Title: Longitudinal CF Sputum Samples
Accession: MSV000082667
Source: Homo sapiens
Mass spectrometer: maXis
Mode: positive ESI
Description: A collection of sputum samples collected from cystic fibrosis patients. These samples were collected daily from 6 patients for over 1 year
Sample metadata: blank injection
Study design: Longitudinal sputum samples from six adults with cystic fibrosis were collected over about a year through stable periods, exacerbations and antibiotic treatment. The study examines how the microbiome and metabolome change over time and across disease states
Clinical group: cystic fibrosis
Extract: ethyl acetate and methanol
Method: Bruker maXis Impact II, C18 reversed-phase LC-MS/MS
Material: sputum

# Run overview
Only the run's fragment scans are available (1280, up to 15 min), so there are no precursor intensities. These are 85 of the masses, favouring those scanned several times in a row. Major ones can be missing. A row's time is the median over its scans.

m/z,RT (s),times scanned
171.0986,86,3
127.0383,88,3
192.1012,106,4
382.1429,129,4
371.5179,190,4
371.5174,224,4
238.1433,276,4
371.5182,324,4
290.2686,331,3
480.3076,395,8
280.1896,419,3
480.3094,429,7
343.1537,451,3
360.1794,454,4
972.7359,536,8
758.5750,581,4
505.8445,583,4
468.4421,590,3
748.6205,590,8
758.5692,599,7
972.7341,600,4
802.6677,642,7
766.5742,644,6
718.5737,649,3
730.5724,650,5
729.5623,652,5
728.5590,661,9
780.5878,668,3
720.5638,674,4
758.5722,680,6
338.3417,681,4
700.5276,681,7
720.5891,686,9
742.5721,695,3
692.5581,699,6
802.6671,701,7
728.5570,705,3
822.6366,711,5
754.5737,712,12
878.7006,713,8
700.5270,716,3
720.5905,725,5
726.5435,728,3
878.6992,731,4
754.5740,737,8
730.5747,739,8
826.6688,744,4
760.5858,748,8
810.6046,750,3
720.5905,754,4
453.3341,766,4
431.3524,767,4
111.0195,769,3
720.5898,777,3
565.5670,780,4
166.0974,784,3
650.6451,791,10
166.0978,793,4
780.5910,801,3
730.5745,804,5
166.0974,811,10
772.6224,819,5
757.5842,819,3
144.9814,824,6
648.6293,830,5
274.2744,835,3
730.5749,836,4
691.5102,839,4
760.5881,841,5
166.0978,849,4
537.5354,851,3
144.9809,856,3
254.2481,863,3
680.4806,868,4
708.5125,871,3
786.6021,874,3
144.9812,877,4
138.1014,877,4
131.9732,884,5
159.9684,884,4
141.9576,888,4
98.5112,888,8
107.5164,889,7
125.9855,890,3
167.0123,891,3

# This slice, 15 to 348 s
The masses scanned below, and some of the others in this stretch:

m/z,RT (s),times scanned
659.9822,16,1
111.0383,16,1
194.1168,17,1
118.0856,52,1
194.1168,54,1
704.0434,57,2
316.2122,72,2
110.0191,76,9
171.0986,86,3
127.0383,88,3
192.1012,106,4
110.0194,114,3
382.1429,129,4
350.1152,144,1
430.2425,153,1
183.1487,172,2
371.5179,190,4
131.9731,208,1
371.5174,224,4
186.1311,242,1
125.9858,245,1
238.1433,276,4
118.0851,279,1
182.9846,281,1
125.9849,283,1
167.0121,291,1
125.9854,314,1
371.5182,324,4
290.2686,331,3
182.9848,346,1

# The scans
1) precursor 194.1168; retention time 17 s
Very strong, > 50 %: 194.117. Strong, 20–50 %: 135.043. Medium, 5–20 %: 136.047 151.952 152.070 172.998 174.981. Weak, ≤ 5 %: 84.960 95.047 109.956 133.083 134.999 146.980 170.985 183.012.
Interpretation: Ion C11H16NO2+, likely [M+H]+ of C11H15NO2; structure open.

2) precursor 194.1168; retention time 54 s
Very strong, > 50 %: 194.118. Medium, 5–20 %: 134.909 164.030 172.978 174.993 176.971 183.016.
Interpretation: Tentative composition C11H16NO2+.

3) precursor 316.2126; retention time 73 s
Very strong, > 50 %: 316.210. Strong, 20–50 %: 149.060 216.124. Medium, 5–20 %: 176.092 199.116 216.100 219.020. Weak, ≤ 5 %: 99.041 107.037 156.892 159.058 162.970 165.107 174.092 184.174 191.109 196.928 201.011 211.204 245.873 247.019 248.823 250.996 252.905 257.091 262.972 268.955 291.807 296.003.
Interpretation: [M+H]+ of C16H29NO5; best candidate, uncertain: COC(=O)CCC(=O)OCCN1C(C)(C)CC(O)CC1(C)C. This scan alone may not settle the call. (p = 0.52).
Structure candidates for C16H29NO5 [M+H]+, most likely first:
  COC(=O)CCC(=O)OCCN1C(C)(C)CC(O)CC1(C)C: 0.52
  not listed: 0.48
Peaks:
  149.060: C9H9O2+
  176.092: C7H14NO4+
  211.204: C14H27O+
  216.124: C10H18NO4+
  316.210: C16H30NO5+ (precursor)

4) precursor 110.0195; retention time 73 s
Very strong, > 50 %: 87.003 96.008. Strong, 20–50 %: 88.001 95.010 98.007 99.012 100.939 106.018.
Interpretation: Likely inorganic or metal-containing ion. This scan alone may not settle the call. (p = 0.79)

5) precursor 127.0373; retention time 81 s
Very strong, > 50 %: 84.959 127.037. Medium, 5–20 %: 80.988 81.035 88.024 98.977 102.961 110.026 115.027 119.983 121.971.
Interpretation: Likely inorganic or metal-containing ion. This scan alone may not settle the call. (p = 0.59)

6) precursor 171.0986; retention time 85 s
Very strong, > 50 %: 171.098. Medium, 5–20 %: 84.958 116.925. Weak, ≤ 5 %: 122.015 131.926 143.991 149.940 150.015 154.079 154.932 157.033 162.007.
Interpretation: Ion formula C7H16NaO3+; adduct and structure open. Another ion of the same compound would help confirm this.

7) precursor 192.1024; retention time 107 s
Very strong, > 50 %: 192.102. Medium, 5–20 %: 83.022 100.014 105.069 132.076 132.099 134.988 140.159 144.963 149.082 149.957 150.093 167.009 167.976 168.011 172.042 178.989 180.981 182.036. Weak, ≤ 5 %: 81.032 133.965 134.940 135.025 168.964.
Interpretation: Tentative composition C11H14NO2+. This scan alone may not settle the call.

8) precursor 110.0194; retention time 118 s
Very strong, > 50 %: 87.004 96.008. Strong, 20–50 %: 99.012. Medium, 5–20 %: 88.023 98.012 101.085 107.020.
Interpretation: Likely inorganic or metal-containing ion. This scan alone may not settle the call. (p = 0.80)

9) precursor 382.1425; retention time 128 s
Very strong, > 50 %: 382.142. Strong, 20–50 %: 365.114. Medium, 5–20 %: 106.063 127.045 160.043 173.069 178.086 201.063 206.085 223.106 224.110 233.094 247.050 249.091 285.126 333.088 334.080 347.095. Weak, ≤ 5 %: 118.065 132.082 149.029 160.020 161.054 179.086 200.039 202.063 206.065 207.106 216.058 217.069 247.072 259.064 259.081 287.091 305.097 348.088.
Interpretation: Ion C17H24N3O5S+, likely [M+H]+ of C17H23N3O5S; structure open. This scan alone may not settle the call. (p = 0.77).
Structure candidates for C17H23N3O5S [M+H]+, most likely first:
  COC(=O)C(NC(=O)C(N)c1ccccc1)C1NC(C(=O)O)C(C)(C)S1 (in silico): 0.06
  CC1(C)SC(CC(NC(=O)C(N)c2ccccc2)C(=O)O)NC1C(=O)O: 0.04
  not listed: 0.90
Peaks:
  118.065: C8H8N+
  160.020: C9H6NS+
  160.043: C6H10NO2S+
  161.054: C5H9N2O4+
  173.069: C10H9N2O+
  178.086: C10H12NO2+
  200.039: C8H10NO3S+
  206.065: C11H12NOS+
  206.085: C8H16NO3S+
  207.106: C9H19O3S+
  216.058: C11H10N3S+
  223.106: C11H15N2O3+
  249.091: C9H17N2O4S+
  259.064: C11H15O5S+
  285.126: C13H21N2O3S+ (C4H3NO2 lost)
  287.091: C16H15O5+
  305.097: C15H17N2O3S+ (C2H7NO2 lost)
  333.088: C16H17N2O4S+
  365.114: C17H21N2O5S+ (NH3 lost)
  382.142: C17H24N3O5S+ (precursor)

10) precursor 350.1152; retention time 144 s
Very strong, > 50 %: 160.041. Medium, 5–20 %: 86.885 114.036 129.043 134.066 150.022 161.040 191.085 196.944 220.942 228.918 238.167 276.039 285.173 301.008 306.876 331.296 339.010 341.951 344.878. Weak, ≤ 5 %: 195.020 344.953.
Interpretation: [M+H]+ of C16H19N3O4S; a weak lead is Ampicillin, CC1(C)SC2C(NC(=O)C(N)c3ccccc3)C(=O)N2C1C(=O)O or something close to it. (p = 0.63).
Structure candidates for C16H19N3O4S [M+H]+, most likely first:
  Ampicillin, CC1(C)SC2C(NC(=O)C(N)c3ccccc3)C(=O)N2C1C(=O)O: 0.43
  Penicillin T, CC1(C)SC2C(NC(=O)Cc3ccc(N)cc3)C(=O)N2C1C(=O)O: 0.04
  not listed: 0.53
Peaks:
  114.036: C5H8NS+
  150.022: C4H8NO3S+
  160.041: C6H10NO2S+
  195.020: C8H7N2O2S+

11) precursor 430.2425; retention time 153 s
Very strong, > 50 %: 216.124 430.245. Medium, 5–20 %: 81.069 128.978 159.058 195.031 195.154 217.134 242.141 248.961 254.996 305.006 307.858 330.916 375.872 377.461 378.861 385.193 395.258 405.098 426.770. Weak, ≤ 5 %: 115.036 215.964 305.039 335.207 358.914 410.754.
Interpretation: Ion formula C21H36NO8+; adduct and structure open. This scan alone may not settle the call.

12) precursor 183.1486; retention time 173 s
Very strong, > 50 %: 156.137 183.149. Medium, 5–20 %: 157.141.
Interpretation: Ion C10H19N2O+, likely [M+H]+ of C10H18N2O; structure open. (p = 0.99).
Peaks:
  156.137: C9H18NO+ (HCN lost)
  183.149: C10H19N2O+ (precursor)

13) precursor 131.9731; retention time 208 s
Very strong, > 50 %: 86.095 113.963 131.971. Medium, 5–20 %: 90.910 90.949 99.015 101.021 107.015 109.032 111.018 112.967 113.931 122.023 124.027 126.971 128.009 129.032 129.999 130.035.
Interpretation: Losses from the precursor: H2O to 113.963.

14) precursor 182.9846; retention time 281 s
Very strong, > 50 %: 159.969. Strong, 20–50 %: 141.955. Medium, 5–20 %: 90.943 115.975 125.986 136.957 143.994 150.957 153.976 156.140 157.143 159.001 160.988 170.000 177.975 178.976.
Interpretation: Likely inorganic or metal-containing ion. (p = 0.80)

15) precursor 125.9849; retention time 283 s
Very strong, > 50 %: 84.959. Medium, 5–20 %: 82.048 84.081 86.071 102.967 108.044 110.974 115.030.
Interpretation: Probably not a sample metabolite as such: calcium adduct ion, CaC3H4NO2+. (p = 0.89)

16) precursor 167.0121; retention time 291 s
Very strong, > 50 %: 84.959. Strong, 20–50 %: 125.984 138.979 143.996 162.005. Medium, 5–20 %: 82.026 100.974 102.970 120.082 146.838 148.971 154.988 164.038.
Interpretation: Likely inorganic or metal-containing ion. (p = 0.80)

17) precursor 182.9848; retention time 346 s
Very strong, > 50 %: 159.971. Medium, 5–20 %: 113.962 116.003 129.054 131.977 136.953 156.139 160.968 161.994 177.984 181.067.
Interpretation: Likely inorganic or metal-containing ion. (p = 0.80)

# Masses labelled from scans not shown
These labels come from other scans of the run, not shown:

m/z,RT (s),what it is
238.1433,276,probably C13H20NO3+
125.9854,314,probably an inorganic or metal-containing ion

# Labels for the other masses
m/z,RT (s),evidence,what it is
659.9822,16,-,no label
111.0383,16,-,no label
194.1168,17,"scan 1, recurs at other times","probably C11H15NO2 [M+H]+ (perhaps background, or a peak's tail)"
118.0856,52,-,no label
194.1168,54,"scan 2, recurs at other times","tentatively C11H16NO2+ (perhaps background, or a peak's tail)"
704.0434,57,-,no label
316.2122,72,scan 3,"tentatively COC(=O)CCC(=O)OCCN1C(C)(C)CC(O)CC1(C)C, C16H29NO5 [M+H]+, usually a lab contaminant"
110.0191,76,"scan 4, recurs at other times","probably an inorganic or metal-containing ion (perhaps background, or a peak's tail)"
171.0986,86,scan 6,probably C7H16NaO3+
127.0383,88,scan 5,probably an inorganic or metal-containing ion
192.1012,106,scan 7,tentatively C11H14NO2+
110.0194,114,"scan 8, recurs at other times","probably an inorganic or metal-containing ion (perhaps background, or a peak's tail)"
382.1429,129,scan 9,probably C17H23N3O5S [M+H]+
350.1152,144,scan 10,"tentatively Ampicillin or an isomer, C16H19N3O4S [M+H]+"
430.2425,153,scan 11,probably C21H36NO8+
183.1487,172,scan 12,probably C10H18N2O [M+H]+
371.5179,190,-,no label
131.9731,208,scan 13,no label
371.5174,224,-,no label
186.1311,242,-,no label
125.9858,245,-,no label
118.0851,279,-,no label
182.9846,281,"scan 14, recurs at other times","probably an inorganic or metal-containing ion (perhaps background, or a peak's tail)"
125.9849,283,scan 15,probably a calcium adduct ion
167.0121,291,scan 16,probably an inorganic or metal-containing ion
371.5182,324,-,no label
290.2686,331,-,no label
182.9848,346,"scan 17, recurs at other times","probably an inorganic or metal-containing ion (perhaps background, or a peak's tail)"